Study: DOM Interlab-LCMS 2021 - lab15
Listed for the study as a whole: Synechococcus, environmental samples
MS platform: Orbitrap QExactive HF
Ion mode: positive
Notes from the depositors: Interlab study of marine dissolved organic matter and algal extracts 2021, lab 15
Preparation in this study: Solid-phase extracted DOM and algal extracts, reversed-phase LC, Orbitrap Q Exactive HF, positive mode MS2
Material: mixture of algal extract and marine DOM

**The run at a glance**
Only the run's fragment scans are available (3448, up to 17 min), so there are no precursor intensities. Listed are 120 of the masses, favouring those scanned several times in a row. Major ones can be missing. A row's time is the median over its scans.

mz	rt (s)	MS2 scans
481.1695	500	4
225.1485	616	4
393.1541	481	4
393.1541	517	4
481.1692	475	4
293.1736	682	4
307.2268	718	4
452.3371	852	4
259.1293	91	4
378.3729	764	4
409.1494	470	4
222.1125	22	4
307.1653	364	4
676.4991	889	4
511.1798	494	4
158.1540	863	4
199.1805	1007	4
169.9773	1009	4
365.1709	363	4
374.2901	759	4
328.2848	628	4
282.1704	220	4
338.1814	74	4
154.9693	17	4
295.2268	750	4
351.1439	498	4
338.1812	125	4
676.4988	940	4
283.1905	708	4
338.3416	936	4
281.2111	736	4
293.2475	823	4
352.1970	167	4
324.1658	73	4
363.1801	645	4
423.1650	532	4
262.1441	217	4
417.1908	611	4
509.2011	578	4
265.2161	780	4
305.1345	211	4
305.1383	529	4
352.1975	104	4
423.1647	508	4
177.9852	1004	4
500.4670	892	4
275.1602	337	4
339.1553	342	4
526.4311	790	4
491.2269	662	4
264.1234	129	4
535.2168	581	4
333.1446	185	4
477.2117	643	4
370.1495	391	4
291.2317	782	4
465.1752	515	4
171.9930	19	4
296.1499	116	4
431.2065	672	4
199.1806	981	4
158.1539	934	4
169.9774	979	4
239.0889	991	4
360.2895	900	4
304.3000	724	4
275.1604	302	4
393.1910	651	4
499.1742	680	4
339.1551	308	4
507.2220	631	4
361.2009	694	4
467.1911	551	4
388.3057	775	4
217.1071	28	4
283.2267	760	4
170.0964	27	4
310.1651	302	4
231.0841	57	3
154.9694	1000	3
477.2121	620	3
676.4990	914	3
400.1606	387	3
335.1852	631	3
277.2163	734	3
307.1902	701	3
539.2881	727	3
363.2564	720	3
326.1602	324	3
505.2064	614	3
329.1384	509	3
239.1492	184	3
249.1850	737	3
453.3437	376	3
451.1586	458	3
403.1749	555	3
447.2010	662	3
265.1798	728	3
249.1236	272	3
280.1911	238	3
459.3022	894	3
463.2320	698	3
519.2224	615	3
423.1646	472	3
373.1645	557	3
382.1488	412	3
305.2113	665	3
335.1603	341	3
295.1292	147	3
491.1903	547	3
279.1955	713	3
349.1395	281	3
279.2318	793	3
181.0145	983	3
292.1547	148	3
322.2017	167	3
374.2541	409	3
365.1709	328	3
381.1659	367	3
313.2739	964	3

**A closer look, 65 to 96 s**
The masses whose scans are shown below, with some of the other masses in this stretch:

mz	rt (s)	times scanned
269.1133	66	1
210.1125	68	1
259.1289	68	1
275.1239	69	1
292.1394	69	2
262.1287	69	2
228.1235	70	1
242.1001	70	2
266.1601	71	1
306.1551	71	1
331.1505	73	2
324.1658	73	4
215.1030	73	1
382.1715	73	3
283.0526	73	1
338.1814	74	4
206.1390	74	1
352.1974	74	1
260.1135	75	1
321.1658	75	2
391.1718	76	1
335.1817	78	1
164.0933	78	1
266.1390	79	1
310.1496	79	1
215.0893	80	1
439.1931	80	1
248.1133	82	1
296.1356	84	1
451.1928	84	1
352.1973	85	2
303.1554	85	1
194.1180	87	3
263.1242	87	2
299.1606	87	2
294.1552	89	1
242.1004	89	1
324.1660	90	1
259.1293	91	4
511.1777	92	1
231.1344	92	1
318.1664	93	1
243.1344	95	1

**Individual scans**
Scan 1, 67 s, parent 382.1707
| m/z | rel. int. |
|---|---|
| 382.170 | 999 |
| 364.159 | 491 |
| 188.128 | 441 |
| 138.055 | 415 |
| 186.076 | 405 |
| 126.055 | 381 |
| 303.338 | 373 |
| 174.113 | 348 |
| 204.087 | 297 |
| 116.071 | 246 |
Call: Best ion formula, uncertain: C15H28NO10+. (p = 0.70).
Annotated peaks: 116.071 C5H10NO2+; 126.055 C6H8NO2+; 138.055 C7H8NO2+; 174.113 C8H16NO3+; 186.076 C8H12NO4+ (C7H16O6 lost); 188.128 C9H18NO3+ (C6H10O7 lost); 204.087 C8H14NO5+ (C7H14O5 lost); 382.170 C15H28NO10+ (precursor)
Ranked candidates for C15H27NO10 [M+H]+: alpha-Fucp-(1->3)-GlcpNAcOMe, COC1OC(CO)C(O)C(OC2OC(C)C(O)C(O)C2O)C1NC(C)=O, p=0.17; CC(=O)NC1C(OC2C(O)CC(CO)C(O)C2O)OC(CO)C(O)C1O, p=0.11; COC1OC(CO)C(OC2OC(C)C(O)C(O)C2O)C(O)C1NC(C)=O, p=0.07; CC(=O)NC1C(OC2C(C)OC(CO)C(O)C2O)OC(CO)C(O)C1O, p=0.05; CCC1OC(OC2C(CO)OC(O)C(NC(C)=O)C2O)C(O)C(O)C1O, p=0.04; not listed, p=0.56

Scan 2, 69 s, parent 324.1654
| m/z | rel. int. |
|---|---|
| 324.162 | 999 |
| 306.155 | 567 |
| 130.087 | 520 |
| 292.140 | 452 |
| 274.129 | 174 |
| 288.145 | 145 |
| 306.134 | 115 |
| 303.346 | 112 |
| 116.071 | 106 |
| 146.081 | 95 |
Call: The ion is C13H26NO8+. A better scan would help confirm this. (p = 0.95).
Annotated peaks: 116.071 C5H10NO2+; 130.087 C6H12NO2+ (C7H14O6 lost); 146.081 C6H12NO3+ (C7H14O5 lost); 274.129 C12H20NO6+; 288.145 C13H22NO6+ (2 H2O lost); 292.140 C12H22NO7+ (CH4O lost); 306.155 C13H24NO7+ (H2O lost); 324.162 C13H26NO8+ (precursor)

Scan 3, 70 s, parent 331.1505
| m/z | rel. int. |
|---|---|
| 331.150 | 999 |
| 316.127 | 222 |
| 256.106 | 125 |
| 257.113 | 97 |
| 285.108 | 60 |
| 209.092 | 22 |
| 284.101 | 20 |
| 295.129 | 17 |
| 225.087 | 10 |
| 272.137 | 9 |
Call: Ion C14H23N2O7+, likely [M+H]+ of C14H22N2O7; structure open. (p = 1.00). Likely class: Carboxylic acids and derivatives.
Annotated peaks: 209.092 C10H13N2O3+ (C4H10O4 lost); 225.087 C10H13N2O4+ (C4H10O3 lost); 256.106 C11H16N2O5+•; 257.113 C11H17N2O5+ (C3H6O2 lost); 285.108 C12H17N2O6+ (C2H6O lost); 295.129 C14H19N2O5+ (2 H2O lost); 316.127 C13H20N2O7+•; 331.150 C14H23N2O7+ (precursor)

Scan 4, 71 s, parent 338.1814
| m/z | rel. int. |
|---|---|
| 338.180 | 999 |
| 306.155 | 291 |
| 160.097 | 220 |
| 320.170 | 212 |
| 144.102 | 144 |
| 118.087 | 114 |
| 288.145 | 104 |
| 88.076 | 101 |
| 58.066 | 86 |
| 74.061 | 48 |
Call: The ion is C14H28NO8+. (p = 1.00).
Annotated peaks: 58.066 C3H8N+; 74.061 C3H8NO+; 88.076 C4H10NO+; 118.087 C5H12NO2+; 144.102 C7H14NO2+ (C7H14O6 lost); 160.097 C7H14NO3+ (C7H14O5 lost); 288.145 C13H22NO6+; 306.155 C13H24NO7+ (CH4O lost); 320.170 C14H26NO7+ (H2O lost); 338.180 C14H28NO8+ (precursor)

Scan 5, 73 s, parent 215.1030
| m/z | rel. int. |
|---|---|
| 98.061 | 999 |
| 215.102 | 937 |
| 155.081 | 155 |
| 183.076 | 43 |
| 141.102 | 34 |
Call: Ion C9H15N2O4+, likely [M+H]+ of C9H14N2O4; structure open. (p = 0.81).
Annotated peaks: 98.061 C5H8NO+ (C4H7NO3 lost); 155.081 C7H11N2O2+ (C2H4O2 lost); 183.076 C8H11N2O3+ (CH4O lost); 215.102 C9H15N2O4+ (precursor)
Ranked candidates for C9H14N2O4 [M+H]+: CC(NC(=O)C1CCC(=O)N1C)C(=O)O (in silico), p=0.20; not listed, p=0.80

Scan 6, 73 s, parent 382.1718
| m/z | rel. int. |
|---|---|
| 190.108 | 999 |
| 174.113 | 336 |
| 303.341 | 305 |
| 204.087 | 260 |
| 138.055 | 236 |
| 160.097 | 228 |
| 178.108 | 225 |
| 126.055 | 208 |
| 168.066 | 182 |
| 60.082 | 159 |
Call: Best ion formula, uncertain: C15H28NO10+. A better scan would help confirm this. (p = 0.58).
Annotated peaks: 60.082 C3H10N+; 126.055 C6H8NO2+; 138.055 C7H8NO2+; 160.097 C7H14NO3+; 168.066 C8H10NO3+; 174.113 C8H16NO3+; 178.108 C7H16NO4+; 190.108 C8H16NO4+ (C7H12O6 lost); 204.087 C8H14NO5+ (C7H14O5 lost)
Ranked candidates for C15H27NO10 [M+H]+: COC1OC(CO)C(OC2OC(C)C(O)C(O)C2O)C(O)C1NC(C)=O, p=0.09; alpha-Fucp-(1->3)-GlcpNAcOMe, COC1OC(CO)C(O)C(OC2OC(C)C(O)C(O)C2O)C1NC(C)=O, p=0.08; CC(=O)NC1C(OC2C(O)CC(CO)C(O)C2O)OC(CO)C(O)C1O, p=0.05; CC(=O)NC1C(OC2C(O)C(C)OC(CO)C2O)OC(CO)C(O)C1O, p=0.03; CC(=O)NC1C(OC2C(C)OC(CO)C(O)C2O)OC(CO)C(O)C1O, p=0.03; not listed, p=0.72

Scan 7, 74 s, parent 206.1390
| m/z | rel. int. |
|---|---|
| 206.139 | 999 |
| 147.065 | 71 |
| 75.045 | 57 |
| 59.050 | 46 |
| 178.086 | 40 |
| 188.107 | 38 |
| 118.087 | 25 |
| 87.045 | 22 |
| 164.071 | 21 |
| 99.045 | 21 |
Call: Best ion formula, uncertain: C9H20NO4+. This spectrum alone may not be enough to confirm it. (p = 0.77).
Annotated peaks: 59.050 C3H7O+ (C6H13NO3 lost); 75.045 C3H7O2+ (C6H13NO2 lost); 87.045 C4H7O2+ (C5H13NO2 lost); 99.045 C5H7O2+; 118.087 C5H12NO2+ (C4H8O2 lost); 147.065 C6H11O4+ (C3H9N lost); 206.139 C9H20NO4+ (precursor)

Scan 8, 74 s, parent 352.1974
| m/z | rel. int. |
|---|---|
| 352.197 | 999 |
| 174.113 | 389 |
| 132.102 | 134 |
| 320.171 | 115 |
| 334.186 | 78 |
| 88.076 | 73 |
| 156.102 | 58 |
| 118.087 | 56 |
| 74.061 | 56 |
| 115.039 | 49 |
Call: Ion C15H30NO8+, likely [M+H]+ of C15H29NO8; structure open. (p = 0.74).
Annotated peaks: 74.061 C3H8NO+; 88.076 C4H10NO+; 115.039 C5H7O3+; 118.087 C5H12NO2+; 132.102 C6H14NO2+; 156.102 C8H14NO2+ (C7H16O6 lost); 174.113 C8H16NO3+ (C7H14O5 lost); 320.171 C14H26NO7+ (CH4O lost); 334.186 C15H28NO7+ (H2O lost); 352.197 C15H30NO8+ (precursor)

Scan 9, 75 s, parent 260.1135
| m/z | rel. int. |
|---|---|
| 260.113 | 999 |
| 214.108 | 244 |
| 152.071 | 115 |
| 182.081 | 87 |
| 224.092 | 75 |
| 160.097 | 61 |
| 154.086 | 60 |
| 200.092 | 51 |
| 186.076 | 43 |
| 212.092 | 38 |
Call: Ion C11H18NO6+, likely [M+H]+ of C11H17NO6; structure open. (p = 0.97). Likely class: Carboxylic acids and derivatives.
Annotated peaks: 152.071 C8H10NO2+ (C3H8O4 lost); 154.086 C8H12NO2+ (C3H6O4 lost); 160.097 C7H14NO3+ (C4H4O3 lost); 182.081 C9H12NO3+ (C2H6O3 lost); 186.076 C8H12NO4+ (C3H6O2 lost); 200.092 C9H14NO4+ (C2H4O2 lost); 212.092 C10H14NO4+ (CH4O2 lost); 214.108 C10H16NO4+ (CH2O2 lost); 224.092 C11H14NO4+ (2 H2O lost); 260.113 C11H18NO6+ (precursor)

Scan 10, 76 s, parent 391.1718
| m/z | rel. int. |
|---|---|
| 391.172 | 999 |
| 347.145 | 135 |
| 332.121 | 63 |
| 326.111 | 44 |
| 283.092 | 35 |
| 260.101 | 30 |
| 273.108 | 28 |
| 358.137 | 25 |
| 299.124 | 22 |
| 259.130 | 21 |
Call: Losses from the precursor: C5H8O4 to 259.130. Tentative formulas, best first: C16H27N2O9+ 0.21.

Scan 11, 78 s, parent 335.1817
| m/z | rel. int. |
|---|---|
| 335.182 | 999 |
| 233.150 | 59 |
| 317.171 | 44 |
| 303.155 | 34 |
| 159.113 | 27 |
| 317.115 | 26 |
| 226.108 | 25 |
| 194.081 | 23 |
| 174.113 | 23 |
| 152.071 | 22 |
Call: Best ion formula, uncertain: C14H27N2O7+. (p = 0.53).
Annotated peaks: 152.071 C8H10NO2+; 159.113 C7H15N2O2+ (C7H12O5 lost); 174.113 C8H16NO3+ (C6H11NO4 lost); 226.108 C11H16NO4+; 233.150 C10H21N2O4+ (C4H6O3 lost); 303.155 C13H23N2O6+ (CH4O lost); 317.171 C14H25N2O6+ (H2O lost); 335.182 C14H27N2O7+ (precursor)

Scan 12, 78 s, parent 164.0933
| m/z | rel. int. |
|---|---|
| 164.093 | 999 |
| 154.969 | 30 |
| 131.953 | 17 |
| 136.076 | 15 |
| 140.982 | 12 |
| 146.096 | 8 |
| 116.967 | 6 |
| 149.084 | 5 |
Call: By mass alone: 136.076 C8H10NO+.

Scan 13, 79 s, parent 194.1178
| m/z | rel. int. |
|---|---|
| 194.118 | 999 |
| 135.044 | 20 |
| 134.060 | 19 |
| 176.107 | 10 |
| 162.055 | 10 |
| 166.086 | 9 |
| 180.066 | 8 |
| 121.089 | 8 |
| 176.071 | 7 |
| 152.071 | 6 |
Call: The ion is C11H16NO2+. May be an in-source fragment. (p = 1.00).
Annotated peaks: 121.089 C8H11N+•; 134.060 C8H8NO+ (C3H8O lost); 135.044 C8H7O2+ (C3H9N lost); 152.071 C8H10NO2+ (C3H6 lost); 166.086 C9H12NO2+ (C2H4 lost); 176.107 C11H14NO+ (H2O lost); 194.118 C11H16NO2+ (precursor)

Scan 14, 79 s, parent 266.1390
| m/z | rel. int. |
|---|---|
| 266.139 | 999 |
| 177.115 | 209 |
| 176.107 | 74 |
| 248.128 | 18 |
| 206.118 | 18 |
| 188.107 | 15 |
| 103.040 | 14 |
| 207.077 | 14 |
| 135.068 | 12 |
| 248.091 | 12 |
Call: The ion is C14H20NO4+. (p = 0.99).
Annotated peaks: 103.040 C4H7O3+ (C10H13NO lost); 176.107 C11H14NO+ (C3H6O3 lost); 188.107 C12H14NO+ (C2H6O3 lost); 206.118 C12H16NO2+ (C2H4O2 lost); 248.128 C14H18NO3+ (H2O lost); 266.139 C14H20NO4+ (precursor)

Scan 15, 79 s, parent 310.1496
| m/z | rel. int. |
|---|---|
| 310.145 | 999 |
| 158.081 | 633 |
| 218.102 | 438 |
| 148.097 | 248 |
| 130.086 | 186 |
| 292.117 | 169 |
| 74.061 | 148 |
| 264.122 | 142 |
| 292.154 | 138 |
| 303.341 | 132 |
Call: Ion C12H24NO8+, likely [M+H]+ of C12H23NO8; structure open. (p = 0.88).
Annotated peaks: 74.061 C3H8NO+; 130.086 C6H12NO2+ (C6H12O6 lost); 148.097 C6H14NO3+ (C6H10O5 lost); 158.081 C7H12NO3+ (C5H12O5 lost); 218.102 C9H16NO5+ (C3H8O3 lost)

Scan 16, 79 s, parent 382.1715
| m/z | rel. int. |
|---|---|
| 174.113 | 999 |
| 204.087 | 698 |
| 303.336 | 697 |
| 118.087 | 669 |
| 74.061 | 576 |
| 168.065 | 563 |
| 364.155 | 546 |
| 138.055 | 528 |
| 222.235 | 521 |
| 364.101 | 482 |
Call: Best ion formula, uncertain: C15H28NO10+. A better scan would help confirm this. (p = 0.53).
Annotated peaks: 74.061 C3H8NO+; 118.087 C5H12NO2+; 138.055 C7H8NO2+; 168.065 C8H10NO3+; 174.113 C8H16NO3+; 204.087 C8H14NO5+ (C7H14O5 lost)
Ranked candidates for C15H27NO10 [M+H]+: COC1OC(CO)C(OC2OC(C)C(O)C(O)C2O)C(O)C1NC(C)=O, p=0.08; alpha-Fucp-(1->3)-GlcpNAcOMe, COC1OC(CO)C(O)C(OC2OC(C)C(O)C(O)C2O)C1NC(C)=O, p=0.07; CC(=O)NC1C(OC2C(O)CC(CO)C(O)C2O)OC(CO)C(O)C1O, p=0.05; not listed, p=0.80

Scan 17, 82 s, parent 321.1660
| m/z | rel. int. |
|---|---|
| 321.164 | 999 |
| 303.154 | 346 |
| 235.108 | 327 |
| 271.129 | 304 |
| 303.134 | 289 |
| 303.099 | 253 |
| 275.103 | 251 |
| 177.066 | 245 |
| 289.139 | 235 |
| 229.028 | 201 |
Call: Best ion formula, uncertain: C13H25N2O7+. This ion alone may not settle the call.

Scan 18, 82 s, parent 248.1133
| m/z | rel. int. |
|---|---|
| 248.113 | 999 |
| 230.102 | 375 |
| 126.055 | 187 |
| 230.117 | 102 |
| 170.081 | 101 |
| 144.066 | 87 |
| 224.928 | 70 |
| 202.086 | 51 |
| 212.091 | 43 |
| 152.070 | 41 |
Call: Best ion formula, uncertain: C10H18NO6+.

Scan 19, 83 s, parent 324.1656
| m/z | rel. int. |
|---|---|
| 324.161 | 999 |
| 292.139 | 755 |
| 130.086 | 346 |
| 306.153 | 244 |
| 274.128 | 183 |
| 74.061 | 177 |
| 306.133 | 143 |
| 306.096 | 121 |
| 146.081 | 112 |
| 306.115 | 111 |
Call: Best ion formula, uncertain: C13H26NO8+. (p = 0.79).
Annotated peaks: 74.061 C3H8NO+; 130.086 C6H12NO2+ (C7H14O6 lost); 146.081 C6H12NO3+ (C7H14O5 lost); 292.139 C12H22NO7+ (CH4O lost)

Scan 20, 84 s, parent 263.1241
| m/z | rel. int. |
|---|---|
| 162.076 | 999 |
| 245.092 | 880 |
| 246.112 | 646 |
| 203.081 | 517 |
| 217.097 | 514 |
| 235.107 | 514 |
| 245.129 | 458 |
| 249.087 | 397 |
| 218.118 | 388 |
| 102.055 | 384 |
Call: By mass alone: 102.055 C4H8NO2+.

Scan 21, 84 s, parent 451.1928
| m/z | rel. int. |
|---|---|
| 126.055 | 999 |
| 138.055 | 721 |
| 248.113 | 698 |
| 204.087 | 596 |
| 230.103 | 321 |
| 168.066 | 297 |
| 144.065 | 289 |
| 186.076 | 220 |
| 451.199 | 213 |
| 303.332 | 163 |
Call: Best ion formula, uncertain: C18H31N2O11+. (p = 0.69).
Annotated peaks: 126.055 C6H8NO2+; 138.055 C7H8NO2+; 144.065 C6H10NO3+; 168.066 C8H10NO3+; 186.076 C8H12NO4+; 204.087 C8H14NO5+; 230.103 C10H16NO5+; 248.113 C10H18NO6+

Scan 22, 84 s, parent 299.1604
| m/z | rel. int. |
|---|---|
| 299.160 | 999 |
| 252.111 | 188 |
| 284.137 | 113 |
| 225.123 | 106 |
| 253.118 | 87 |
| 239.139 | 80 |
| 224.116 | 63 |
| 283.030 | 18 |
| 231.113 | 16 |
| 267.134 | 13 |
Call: Ion C14H23N2O5+, likely [M+H]+ of C14H22N2O5; structure open. (p = 0.97). Likely class: Carboxylic acids and derivatives.
Annotated peaks: 224.116 C11H16N2O3+•; 225.123 C11H17N2O3+ (C3H6O2 lost); 231.113 C13H15N2O2+; 239.139 C12H19N2O3+ (C2H4O2 lost); 252.111 C12H16N2O4+•; 253.118 C12H17N2O4+ (C2H6O lost); 267.134 C13H19N2O4+ (CH4O lost); 284.137 C13H20N2O5+•; 299.160 C14H23N2O5+ (precursor)

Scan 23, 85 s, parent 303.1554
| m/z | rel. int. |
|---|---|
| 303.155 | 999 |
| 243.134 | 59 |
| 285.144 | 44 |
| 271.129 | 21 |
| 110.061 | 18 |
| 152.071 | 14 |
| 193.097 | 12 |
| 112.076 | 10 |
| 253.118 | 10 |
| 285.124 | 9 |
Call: Best ion formula, uncertain: C13H23N2O6+. (p = 0.72).
Annotated peaks: 110.061 C6H8NO+ (C7H15NO5 lost); 112.076 C6H10NO+ (C7H13NO5 lost); 152.071 C8H10NO2+ (C5H13NO4 lost); 193.097 C10H13N2O2+; 243.134 C11H19N2O4+ (C2H4O2 lost); 253.118 C12H17N2O4+; 271.129 C12H19N2O5+ (CH4O lost); 285.144 C13H21N2O5+ (H2O lost); 303.155 C13H23N2O6+ (precursor)

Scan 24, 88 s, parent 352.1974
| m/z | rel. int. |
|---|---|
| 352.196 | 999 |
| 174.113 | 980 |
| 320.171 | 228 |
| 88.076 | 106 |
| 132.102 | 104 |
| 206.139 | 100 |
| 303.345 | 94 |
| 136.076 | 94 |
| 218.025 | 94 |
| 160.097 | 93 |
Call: Ion C15H30NO8+, likely [M+H]+ of C15H29NO8; structure open. (p = 0.76).
Annotated peaks: 88.076 C4H10NO+; 132.102 C6H14NO2+; 136.076 C8H10NO+; 160.097 C7H14NO3+ (C8H16O5 lost); 174.113 C8H16NO3+ (C7H14O5 lost); 206.139 C9H20NO4+ (C6H10O4 lost); 320.171 C14H26NO7+ (CH4O lost); 352.196 C15H30NO8+ (precursor)

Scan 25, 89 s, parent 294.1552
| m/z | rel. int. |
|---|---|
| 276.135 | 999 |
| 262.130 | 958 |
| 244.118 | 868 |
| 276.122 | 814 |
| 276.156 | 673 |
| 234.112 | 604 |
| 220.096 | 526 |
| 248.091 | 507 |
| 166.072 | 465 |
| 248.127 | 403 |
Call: Losses from the precursor: CH4O to 262.130.

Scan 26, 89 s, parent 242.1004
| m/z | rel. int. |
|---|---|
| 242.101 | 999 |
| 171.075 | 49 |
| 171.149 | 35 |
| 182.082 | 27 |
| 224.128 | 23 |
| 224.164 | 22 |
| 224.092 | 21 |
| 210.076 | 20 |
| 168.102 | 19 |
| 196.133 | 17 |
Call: Unknown.

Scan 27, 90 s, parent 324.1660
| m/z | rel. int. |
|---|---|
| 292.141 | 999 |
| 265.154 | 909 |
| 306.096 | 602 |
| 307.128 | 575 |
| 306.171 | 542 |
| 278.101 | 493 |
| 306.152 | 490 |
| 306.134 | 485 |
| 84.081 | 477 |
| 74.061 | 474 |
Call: Best ion formula, uncertain: C13H26NO8+. A better scan would help confirm this. (p = 0.75).
Annotated peaks: 74.061 C3H8NO+; 84.081 C5H10N+; 292.141 C12H22NO7+ (CH4O lost)

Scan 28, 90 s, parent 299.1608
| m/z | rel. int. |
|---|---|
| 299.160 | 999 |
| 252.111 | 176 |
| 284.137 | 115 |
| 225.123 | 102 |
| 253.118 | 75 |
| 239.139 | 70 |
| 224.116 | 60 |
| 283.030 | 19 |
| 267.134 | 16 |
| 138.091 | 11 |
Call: Ion C14H23N2O5+, likely [M+H]+ of C14H22N2O5; structure open. (p = 0.97). Likely class: Carboxylic acids and derivatives.
Annotated peaks: 138.091 C8H12NO+ (C6H11NO4 lost); 224.116 C11H16N2O3+•; 225.123 C11H17N2O3+ (C3H6O2 lost); 239.139 C12H19N2O3+ (C2H4O2 lost); 252.111 C12H16N2O4+•; 253.118 C12H17N2O4+ (C2H6O lost); 267.134 C13H19N2O4+ (CH4O lost); 284.137 C13H20N2O5+•; 299.160 C14H23N2O5+ (precursor)

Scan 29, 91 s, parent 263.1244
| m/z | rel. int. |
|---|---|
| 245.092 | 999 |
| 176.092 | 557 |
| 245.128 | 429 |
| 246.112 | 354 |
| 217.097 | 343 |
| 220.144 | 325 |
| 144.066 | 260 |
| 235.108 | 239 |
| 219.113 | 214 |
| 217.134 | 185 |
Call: By mass alone: 144.066 C6H10NO3+.

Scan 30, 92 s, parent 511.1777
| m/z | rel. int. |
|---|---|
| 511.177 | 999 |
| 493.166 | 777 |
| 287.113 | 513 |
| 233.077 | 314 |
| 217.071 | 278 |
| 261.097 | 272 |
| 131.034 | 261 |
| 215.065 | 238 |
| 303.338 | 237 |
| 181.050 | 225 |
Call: By mass alone: 131.034 C5H7O4+.

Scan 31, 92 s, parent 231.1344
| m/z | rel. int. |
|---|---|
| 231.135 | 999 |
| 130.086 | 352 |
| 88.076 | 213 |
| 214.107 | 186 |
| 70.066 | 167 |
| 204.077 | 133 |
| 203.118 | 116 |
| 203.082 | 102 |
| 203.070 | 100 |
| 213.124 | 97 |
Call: Ion C10H19N2O4+, likely [M+H]+ of C10H18N2O4; structure open. (p = 0.79).
Annotated peaks: 70.066 C4H8N+ (C6H11NO4 lost); 88.076 C4H10NO+ (C6H9NO3 lost); 130.086 C6H12NO2+ (C4H7NO2 lost); 213.124 C10H17N2O3+ (H2O lost); 214.107 C10H16NO4+ (NH3 lost); 231.135 C10H19N2O4+ (precursor)

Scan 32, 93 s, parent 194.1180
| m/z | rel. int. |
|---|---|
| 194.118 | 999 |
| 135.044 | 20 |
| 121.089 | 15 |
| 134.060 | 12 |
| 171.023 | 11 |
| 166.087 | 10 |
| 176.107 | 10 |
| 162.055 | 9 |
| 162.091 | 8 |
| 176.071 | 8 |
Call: The ion is C11H16NO2+. (p = 0.97).
Annotated peaks: 121.089 C8H11N+•; 134.060 C8H8NO+ (C3H8O lost); 135.044 C8H7O2+ (C3H9N lost); 162.091 C10H12NO+ (CH4O lost); 166.087 C9H12NO2+ (C2H4 lost); 176.107 C11H14NO+ (H2O lost); 194.118 C11H16NO2+ (precursor)

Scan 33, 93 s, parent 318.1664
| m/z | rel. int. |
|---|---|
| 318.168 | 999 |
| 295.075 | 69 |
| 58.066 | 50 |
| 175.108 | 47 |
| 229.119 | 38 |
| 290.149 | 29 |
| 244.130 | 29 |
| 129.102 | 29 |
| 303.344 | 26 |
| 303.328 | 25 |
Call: By mass alone: 129.102 C6H13N2O+.

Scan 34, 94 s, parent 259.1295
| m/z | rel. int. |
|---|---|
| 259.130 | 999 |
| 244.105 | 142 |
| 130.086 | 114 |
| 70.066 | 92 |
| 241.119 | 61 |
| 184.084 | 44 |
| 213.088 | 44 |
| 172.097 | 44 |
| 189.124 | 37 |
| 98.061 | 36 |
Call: Ion C11H19N2O5+, likely [M+H]+ of C11H18N2O5; structure open. (p = 0.92). Likely class: Carboxylic acids and derivatives.
Annotated peaks: 70.066 C4H8N+ (C7H11NO5 lost); 98.061 C5H8NO+ (C6H11NO4 lost); 130.086 C6H12NO2+ (C5H7NO3 lost); 172.097 C8H14NO3+ (C3H5NO2 lost); 184.084 C8H12N2O3+•; 189.124 C8H17N2O3+ (C3H2O2 lost); 213.088 C9H13N2O4+ (C2H6O lost); 241.119 C11H17N2O4+ (H2O lost); 244.105 C10H16N2O5+•; 259.130 C11H19N2O5+ (precursor)

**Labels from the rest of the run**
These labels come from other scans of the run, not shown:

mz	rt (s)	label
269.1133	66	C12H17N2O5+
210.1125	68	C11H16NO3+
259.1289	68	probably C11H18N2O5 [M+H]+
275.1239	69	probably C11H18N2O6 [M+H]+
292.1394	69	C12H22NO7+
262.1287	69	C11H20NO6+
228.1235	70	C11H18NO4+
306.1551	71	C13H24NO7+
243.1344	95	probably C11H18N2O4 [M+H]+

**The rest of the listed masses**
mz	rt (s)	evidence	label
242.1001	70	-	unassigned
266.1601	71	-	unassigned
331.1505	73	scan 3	probably C14H22N2O7 [M+H]+
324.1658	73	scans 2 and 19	probably C13H26NO8+
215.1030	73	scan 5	probably C9H14N2O4 [M+H]+
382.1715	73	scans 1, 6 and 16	tentatively C15H28NO10+
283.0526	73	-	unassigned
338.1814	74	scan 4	C14H28NO8+
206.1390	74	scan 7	tentatively C9H20NO4+
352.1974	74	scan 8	probably C15H29NO8 [M+H]+
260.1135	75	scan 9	probably C11H17NO6 [M+H]+
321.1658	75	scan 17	tentatively C13H25N2O7+
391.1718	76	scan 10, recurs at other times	unassigned (perhaps background, or a peak's tail)
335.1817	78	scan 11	tentatively C14H27N2O7+
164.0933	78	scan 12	unassigned
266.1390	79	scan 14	C14H20NO4+
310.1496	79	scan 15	probably C12H23NO8 [M+H]+
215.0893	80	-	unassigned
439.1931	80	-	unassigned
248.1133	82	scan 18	tentatively C10H18NO6+
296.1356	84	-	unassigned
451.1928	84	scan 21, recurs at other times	tentatively C18H31N2O11+ (perhaps background, or a peak's tail)
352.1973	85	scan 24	probably C15H29NO8 [M+H]+
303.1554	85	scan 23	tentatively C13H23N2O6+
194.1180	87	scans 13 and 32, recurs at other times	C11H16NO2+ (perhaps background, or a peak's tail)
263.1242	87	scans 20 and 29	unassigned
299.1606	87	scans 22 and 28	probably C14H22N2O5 [M+H]+
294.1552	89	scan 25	unassigned
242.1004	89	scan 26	unassigned
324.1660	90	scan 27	tentatively C13H26NO8+
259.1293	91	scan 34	probably C11H18N2O5 [M+H]+
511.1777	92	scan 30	unassigned
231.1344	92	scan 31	probably C10H18N2O4 [M+H]+
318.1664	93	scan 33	unassigned